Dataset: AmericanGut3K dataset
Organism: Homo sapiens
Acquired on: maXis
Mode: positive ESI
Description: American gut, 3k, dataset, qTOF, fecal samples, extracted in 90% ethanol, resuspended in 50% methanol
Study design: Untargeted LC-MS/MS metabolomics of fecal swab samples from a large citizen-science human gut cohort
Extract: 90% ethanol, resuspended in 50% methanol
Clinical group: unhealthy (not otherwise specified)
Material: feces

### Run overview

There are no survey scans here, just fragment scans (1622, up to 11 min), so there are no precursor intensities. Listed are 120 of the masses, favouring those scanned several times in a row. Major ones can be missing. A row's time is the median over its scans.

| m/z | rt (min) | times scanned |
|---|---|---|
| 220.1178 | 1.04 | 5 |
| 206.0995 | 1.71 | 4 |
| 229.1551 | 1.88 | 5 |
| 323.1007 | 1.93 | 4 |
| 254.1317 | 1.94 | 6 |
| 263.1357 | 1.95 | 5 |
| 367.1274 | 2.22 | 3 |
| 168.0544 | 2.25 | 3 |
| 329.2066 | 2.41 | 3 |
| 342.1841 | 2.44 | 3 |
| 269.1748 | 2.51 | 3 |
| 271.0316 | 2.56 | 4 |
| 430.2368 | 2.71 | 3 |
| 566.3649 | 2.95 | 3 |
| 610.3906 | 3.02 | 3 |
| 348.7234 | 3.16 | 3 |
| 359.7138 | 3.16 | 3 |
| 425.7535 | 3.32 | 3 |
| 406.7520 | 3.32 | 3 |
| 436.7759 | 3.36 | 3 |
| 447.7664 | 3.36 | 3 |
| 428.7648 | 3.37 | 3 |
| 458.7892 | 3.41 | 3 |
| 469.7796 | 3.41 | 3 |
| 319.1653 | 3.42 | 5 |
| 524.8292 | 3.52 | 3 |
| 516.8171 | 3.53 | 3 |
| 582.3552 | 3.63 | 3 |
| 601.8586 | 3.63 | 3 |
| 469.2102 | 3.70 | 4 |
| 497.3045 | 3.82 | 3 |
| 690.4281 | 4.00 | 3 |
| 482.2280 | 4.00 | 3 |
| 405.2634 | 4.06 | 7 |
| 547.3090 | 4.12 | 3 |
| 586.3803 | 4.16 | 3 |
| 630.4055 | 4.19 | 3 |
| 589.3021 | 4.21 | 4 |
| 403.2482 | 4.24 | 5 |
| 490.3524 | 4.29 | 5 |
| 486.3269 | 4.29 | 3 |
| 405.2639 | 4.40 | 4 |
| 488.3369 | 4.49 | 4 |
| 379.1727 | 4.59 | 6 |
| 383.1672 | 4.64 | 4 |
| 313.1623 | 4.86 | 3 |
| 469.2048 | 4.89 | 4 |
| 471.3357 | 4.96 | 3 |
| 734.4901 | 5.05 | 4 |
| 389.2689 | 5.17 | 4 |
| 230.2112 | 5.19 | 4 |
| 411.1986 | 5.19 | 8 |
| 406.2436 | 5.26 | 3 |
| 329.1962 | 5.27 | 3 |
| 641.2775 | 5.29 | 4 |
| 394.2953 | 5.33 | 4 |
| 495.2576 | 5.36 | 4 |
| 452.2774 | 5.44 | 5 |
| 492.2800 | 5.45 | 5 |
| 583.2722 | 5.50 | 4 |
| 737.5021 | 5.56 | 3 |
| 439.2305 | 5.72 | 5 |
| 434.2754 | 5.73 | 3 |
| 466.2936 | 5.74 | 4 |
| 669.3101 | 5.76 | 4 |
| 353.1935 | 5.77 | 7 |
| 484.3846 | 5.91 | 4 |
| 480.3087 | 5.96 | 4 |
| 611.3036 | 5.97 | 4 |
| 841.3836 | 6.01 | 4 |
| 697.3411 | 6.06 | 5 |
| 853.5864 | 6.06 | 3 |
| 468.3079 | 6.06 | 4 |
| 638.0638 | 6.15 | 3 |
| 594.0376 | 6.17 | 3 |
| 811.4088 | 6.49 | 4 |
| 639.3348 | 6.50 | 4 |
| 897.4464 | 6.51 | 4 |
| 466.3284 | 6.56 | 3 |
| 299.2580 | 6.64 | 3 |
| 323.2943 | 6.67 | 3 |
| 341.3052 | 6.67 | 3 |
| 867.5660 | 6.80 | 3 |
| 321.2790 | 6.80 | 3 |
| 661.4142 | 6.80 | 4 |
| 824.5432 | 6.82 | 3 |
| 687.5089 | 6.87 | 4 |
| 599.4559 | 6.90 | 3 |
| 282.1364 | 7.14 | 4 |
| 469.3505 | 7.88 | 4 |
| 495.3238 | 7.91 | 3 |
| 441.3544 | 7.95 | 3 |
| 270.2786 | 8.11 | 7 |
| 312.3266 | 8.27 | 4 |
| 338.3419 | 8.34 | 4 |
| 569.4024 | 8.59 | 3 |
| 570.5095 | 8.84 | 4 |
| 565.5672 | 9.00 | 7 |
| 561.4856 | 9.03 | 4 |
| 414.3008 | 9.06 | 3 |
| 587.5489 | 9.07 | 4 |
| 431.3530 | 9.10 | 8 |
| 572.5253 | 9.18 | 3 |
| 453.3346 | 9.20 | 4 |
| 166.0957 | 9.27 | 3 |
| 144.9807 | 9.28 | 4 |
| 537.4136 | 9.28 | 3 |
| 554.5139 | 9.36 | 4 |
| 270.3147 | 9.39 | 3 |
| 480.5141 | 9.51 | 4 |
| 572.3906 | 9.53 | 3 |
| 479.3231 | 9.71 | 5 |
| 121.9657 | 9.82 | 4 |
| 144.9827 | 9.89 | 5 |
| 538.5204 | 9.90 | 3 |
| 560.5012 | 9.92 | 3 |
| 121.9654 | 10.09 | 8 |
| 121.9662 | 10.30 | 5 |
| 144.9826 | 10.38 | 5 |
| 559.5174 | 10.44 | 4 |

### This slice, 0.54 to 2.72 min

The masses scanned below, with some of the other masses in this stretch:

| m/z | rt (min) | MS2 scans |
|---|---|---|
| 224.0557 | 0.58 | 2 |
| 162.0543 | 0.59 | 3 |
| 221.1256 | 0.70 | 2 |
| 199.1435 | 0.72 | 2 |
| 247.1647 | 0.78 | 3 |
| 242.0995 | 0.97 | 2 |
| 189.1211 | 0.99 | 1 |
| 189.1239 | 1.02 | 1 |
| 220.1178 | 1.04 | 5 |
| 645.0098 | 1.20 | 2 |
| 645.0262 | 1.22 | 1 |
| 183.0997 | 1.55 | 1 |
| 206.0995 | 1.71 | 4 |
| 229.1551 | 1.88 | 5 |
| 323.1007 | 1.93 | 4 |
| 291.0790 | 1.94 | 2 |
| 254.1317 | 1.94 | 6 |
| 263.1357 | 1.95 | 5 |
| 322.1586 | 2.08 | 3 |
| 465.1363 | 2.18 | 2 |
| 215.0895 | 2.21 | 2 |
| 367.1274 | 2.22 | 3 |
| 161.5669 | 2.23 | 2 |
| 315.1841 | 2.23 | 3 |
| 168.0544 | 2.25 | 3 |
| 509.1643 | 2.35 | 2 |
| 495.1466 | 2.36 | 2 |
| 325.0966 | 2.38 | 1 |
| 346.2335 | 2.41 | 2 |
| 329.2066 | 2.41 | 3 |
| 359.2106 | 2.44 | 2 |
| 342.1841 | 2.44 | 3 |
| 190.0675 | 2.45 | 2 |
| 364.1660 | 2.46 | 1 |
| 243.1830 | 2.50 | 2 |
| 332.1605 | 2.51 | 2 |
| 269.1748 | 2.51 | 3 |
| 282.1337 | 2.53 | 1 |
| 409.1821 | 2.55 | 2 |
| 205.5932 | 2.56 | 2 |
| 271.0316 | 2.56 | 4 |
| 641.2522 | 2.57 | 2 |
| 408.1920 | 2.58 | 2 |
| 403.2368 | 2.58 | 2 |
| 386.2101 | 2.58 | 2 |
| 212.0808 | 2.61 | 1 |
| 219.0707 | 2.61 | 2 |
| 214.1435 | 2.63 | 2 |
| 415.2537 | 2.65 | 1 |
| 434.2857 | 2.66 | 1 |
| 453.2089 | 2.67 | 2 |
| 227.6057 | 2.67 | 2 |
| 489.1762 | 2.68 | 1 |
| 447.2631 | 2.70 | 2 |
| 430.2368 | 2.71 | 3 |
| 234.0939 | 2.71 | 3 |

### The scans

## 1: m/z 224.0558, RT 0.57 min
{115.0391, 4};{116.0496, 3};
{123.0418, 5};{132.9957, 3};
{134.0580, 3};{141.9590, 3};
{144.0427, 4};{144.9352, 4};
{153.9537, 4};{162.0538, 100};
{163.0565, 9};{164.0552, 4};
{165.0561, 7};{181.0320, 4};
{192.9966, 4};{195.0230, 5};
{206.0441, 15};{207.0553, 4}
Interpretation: C10H10NO5+; most likely C10H9NO5 as [M+H]+. No structure assigned. A better scan would help confirm this.
Possible structures for C10H9NO5 [M+H]+ (probability): 2,3-dihydro-3,5-dihydroxy-2-oxo-3-indoleacetic acid, O=C(O)CC1(O)C(=O)Nc2ccc(O)cc21 (36%); CC1(OC(=O)O)CC2=CC(=O)C(=O)C=C2N1 (4%); 4,6-dihydroxy-2-oxo-1,3-dihydroquinoline-4-carboxylic acid, O=C1CC(O)(C(=O)O)c2cc(O)ccc2N1 (3%); not listed (57%)

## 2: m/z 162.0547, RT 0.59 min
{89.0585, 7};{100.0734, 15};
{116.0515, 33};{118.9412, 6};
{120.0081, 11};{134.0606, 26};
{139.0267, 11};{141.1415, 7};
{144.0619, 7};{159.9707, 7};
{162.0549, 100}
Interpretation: C9H8NO2+; most likely C9H7NO2 as [M+H]+. No structure assigned.

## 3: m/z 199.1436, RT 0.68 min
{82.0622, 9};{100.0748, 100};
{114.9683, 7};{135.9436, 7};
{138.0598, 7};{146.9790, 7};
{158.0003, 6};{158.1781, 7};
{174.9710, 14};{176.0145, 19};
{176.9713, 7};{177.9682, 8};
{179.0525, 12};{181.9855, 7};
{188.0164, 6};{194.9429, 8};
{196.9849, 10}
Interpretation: The ion is C10H19N2O2+.

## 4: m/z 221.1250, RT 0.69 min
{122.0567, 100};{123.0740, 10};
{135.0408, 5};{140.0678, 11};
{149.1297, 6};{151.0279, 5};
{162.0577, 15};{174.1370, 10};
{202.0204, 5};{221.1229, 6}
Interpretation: The ion is C10H18N2NaO2+. A better scan would help confirm this.

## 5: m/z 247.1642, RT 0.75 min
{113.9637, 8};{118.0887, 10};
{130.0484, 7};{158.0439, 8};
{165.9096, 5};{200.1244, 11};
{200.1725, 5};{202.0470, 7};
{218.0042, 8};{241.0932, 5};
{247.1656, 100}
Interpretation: Best ion formula, uncertain: C11H23N2O4+. A better scan would help confirm this.

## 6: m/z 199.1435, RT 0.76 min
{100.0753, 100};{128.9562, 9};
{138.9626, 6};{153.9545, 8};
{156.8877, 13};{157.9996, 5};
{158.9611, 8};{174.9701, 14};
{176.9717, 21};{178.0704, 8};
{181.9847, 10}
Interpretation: Best ion formula, uncertain: C10H19N2O2+.

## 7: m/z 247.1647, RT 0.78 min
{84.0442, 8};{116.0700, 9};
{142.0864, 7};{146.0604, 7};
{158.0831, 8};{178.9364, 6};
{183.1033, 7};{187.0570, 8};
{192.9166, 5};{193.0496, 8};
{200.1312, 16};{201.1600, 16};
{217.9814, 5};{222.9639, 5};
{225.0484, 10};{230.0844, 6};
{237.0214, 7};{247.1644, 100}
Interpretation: Best ion formula, uncertain: C11H23N2O4+. A better scan would help confirm this.

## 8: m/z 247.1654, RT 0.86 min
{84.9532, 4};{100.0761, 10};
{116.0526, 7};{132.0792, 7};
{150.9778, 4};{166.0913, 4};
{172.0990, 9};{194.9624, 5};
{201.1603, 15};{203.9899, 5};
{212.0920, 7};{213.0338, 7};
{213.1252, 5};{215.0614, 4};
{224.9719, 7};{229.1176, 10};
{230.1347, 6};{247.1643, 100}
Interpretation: C11H23N2O4+; most likely C11H22N2O4 as [M+H]+. No structure assigned.

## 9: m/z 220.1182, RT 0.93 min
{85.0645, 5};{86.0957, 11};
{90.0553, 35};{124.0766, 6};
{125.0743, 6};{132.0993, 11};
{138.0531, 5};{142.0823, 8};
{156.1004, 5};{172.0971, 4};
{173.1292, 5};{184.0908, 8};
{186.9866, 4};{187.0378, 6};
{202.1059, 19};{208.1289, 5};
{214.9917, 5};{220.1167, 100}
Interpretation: C9H18NO5+; most likely C9H17NO5 as [M+H]+. No structure assigned.

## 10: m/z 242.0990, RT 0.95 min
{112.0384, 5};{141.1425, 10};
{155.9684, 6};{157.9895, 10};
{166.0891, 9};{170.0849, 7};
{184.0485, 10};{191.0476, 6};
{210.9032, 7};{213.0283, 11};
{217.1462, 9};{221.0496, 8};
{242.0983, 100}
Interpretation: Elutes with scan 9, and the two masses fit one molecule, C9H17NO5, as [M+H]+ there and [M+Na]+ here. The ion is then C9H17NNaO5+.

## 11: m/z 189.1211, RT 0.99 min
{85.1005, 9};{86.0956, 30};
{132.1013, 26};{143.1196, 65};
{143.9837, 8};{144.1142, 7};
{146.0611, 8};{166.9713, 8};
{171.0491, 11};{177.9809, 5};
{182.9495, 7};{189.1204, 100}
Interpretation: Low-mass fragments fit 86.0956 C5H12N+, 85.1005 C6H13+.

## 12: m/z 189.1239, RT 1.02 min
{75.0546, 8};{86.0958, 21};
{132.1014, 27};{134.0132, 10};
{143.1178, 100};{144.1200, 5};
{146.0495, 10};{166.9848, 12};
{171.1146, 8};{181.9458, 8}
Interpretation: C8H17N2O3+; most likely C8H16N2O3 as [M+H]+. No structure assigned.
Possible structures for C8H16N2O3 [M+H]+ (probability): Gly-Ile, CCC(C)C(NC(=O)CN)C(=O)O (17%); not listed (83%)

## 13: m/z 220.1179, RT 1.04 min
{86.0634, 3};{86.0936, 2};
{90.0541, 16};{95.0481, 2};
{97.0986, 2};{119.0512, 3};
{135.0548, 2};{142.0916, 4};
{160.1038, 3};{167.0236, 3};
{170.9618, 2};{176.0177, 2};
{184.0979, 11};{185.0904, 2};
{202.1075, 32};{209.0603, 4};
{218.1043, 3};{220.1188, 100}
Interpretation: C9H18NO5+; most likely C9H17NO5 as [M+H]+. No structure assigned.
Possible structures for C9H17NO5 [M+H]+ (probability): pantothenic acid, CC(C)(CO)C(O)C(=O)NCCC(=O)O (43%); not listed (57%)

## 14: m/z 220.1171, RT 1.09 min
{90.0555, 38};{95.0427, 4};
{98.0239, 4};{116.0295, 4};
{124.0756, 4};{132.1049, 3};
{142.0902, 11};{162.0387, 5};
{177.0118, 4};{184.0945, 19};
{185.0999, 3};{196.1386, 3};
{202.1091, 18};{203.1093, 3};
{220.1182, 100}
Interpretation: The ion is C9H18NO5+. A better scan would help confirm this.

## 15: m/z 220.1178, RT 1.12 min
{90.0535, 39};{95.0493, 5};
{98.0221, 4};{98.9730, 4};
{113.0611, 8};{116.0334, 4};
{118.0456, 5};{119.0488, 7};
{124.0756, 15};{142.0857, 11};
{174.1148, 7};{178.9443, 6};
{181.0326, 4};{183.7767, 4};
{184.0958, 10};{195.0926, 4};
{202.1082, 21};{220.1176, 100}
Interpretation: The ion is C9H18NO5+. A better scan would help confirm this.

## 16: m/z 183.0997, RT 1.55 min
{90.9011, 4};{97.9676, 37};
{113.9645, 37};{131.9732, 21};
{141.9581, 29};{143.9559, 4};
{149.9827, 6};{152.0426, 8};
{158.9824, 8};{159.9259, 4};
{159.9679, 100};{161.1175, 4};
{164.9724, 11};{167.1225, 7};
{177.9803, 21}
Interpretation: Likely inorganic or metal-containing ion.

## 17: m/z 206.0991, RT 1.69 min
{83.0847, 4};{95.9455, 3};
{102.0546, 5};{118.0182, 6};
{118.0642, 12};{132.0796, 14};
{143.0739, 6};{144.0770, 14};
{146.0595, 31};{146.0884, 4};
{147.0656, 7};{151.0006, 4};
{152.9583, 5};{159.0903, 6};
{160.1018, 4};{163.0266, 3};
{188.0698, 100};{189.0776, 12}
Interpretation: [M+H]+ of C11H12N2O2; best candidate, uncertain: Tryptophan, NC(Cc1c[nH]c2ccccc12)C(=O)O. What was isolated is the M+1 isotope of that ion.

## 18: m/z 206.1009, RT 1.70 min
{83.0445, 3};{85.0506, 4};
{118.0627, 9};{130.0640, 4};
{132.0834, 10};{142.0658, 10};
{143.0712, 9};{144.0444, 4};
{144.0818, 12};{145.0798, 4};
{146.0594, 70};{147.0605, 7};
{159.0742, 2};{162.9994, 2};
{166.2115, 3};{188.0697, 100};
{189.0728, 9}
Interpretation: Likely Tryptophan, NC(Cc1c[nH]c2ccccc12)C(=O)O (C11H12N2O2, [M+H]+). Class: Indoles and derivatives. What was isolated is the M+1 isotope of that ion.

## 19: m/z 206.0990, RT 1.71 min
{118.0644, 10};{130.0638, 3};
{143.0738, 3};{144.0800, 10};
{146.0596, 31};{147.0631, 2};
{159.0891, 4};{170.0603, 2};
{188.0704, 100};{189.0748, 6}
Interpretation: [M+H]+ of C11H12N2O2; best candidate, uncertain: Tryptophan, NC(Cc1c[nH]c2ccccc12)C(=O)O. What was isolated is the M+1 isotope of that ion.

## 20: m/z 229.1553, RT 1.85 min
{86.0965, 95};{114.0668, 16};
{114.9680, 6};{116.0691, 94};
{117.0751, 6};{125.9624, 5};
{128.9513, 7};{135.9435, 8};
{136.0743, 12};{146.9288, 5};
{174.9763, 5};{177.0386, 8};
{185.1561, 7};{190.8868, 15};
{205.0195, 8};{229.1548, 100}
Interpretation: [M+H]+ of C11H20N2O3; a weak lead is H-Ile-Pro-OH, CCC(C)C(N)C(=O)N1CCCC1C(=O)O or something close to it.

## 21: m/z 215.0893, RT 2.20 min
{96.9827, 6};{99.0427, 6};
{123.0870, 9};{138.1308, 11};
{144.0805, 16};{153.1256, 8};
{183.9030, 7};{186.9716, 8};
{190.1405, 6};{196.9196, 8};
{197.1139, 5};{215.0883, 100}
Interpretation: Best ion formula, uncertain: C8H16NaO5+. A better scan would help confirm this.

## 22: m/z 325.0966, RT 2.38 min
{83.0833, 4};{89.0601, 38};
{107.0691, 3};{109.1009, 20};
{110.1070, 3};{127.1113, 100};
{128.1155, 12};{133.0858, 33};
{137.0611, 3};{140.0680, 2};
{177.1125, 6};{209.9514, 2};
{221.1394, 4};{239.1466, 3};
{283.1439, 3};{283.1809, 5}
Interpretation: Formula candidates: C13H17N4O4S+, score 0.24. Low-mass fragments fit 109.1009 C8H13+, 89.0601 C4H9O2+.

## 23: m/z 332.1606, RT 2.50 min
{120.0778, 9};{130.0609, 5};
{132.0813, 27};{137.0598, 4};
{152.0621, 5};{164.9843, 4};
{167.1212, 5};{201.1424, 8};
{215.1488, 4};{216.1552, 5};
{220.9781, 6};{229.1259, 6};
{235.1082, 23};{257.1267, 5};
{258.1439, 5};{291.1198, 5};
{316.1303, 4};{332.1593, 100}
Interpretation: Formula candidates: C17H22N3O4+, score 0.47. Mass differences fit C2H5NO2 to 257.1267. Low-mass fragments fit 132.0813 C9H10N+.

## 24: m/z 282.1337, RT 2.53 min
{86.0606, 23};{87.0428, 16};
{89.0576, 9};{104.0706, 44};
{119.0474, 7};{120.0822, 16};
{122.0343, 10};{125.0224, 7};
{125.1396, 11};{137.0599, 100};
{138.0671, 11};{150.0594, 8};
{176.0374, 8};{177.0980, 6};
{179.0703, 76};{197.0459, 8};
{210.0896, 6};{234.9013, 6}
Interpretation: C14H20NO5+; most likely C14H19NO5 as [M+H]+. No structure assigned.
Possible structures for C14H19NO5 [M+H]+ (probability): COc1cc(CCC(=O)NCCCC(=O)O)ccc1O (48%); not listed (52%)

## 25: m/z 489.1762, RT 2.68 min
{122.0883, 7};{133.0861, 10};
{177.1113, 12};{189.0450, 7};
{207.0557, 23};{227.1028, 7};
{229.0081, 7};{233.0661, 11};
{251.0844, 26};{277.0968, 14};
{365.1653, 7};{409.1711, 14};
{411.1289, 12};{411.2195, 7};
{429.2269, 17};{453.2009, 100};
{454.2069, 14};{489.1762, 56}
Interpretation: Mass differences fit HCl to 453.2009, C6H6 to 411.1289. Low-mass fragments fit 133.0861 C6H13O3+.

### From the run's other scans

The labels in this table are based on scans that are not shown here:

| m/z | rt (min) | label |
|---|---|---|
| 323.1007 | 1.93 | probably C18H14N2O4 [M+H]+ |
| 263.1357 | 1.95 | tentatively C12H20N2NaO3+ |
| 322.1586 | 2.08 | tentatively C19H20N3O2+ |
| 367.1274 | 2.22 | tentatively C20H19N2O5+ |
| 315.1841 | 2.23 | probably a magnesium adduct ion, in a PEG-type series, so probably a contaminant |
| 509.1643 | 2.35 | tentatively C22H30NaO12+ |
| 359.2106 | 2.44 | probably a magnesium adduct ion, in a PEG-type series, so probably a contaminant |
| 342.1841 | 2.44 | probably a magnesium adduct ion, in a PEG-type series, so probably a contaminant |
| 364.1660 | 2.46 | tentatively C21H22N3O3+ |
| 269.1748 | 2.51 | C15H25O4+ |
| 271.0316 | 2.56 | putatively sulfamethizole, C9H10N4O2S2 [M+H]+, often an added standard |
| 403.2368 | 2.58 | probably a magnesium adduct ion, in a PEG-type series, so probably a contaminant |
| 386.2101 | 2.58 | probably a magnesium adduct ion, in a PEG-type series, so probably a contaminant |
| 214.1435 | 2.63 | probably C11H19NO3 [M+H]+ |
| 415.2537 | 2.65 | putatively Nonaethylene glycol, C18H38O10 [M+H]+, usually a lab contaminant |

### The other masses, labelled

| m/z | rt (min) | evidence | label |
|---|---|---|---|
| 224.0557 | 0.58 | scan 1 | probably C10H9NO5 [M+H]+ |
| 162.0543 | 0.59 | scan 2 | probably C9H7NO2 [M+H]+ |
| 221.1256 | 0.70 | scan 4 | probably C10H18N2NaO2+ |
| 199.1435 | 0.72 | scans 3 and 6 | C10H19N2O2+ |
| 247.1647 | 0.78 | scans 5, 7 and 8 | probably C11H22N2O4 [M+H]+ |
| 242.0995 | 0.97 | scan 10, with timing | probably [M+Na]+ of the molecule that gives 220.1178 (C9H17NO5) |
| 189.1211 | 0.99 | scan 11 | not assigned |
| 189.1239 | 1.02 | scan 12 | probably C8H16N2O3 [M+H]+ |
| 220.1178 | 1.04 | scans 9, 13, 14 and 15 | probably C9H17NO5 [M+H]+ |
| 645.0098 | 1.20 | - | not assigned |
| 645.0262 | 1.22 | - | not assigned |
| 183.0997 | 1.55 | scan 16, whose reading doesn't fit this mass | not assigned |
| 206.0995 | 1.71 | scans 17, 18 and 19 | perhaps an isotope peak of C11H13N2O2+ |
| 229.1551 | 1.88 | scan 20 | tentatively H-Ile-Pro-OH or an isomer, C11H20N2O3 [M+H]+ |
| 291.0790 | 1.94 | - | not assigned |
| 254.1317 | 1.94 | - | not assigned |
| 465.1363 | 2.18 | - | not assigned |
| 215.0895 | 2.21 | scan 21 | tentatively C8H16NaO5+ |
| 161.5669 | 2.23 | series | probably a PEG-type polymer or detergent, one of a series with steps of C2H4O |
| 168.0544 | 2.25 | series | probably a PEG-type polymer or detergent, one of a series with steps of C2H4O |
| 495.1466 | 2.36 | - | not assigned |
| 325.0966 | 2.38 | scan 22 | not assigned |
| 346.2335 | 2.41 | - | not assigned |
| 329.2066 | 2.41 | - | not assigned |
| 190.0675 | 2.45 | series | probably a PEG-type polymer or detergent, one of a series with steps of C2H4O |
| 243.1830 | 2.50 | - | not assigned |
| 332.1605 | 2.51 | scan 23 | not assigned |
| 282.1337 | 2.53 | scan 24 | probably C14H19NO5 [M+H]+ |
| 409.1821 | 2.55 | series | probably a PEG-type polymer or detergent, one of a series with steps of C2H4O |
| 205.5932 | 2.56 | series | probably a PEG-type polymer or detergent, one of a series with steps of C2H4O |
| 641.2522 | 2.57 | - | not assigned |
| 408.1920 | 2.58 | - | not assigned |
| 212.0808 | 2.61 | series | probably a PEG-type polymer or detergent, one of a series with steps of C2H4O |
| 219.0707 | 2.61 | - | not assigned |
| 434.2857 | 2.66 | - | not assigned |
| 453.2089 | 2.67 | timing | probably [M+K]+ of the molecule that gives 415.2537 (putatively Nonaethylene glycol), usually a lab contaminant |
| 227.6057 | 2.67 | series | probably a PEG-type polymer or detergent, one of a series with steps of C2H4O |
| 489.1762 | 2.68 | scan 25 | not assigned |
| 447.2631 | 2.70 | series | probably a PEG-type polymer or detergent, one of a series with steps of C2H4O |
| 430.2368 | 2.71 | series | probably a PEG-type polymer or detergent, one of a series with steps of C2H4O |
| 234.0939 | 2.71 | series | probably a PEG-type polymer or detergent, one of a series with steps of C2H4O |

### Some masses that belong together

- At 1.04 min, 2 masses probably come from one molecule, C9H17NO5: 220.1178 [M+H]+ and 242.0995 [M+Na]+.
- At 2.65 min, 2 masses probably come from one molecule, putatively Nonaethylene glycol (C18H38O10), usually a lab contaminant: 415.2537 [M+H]+ and 453.2089 [M+K]+.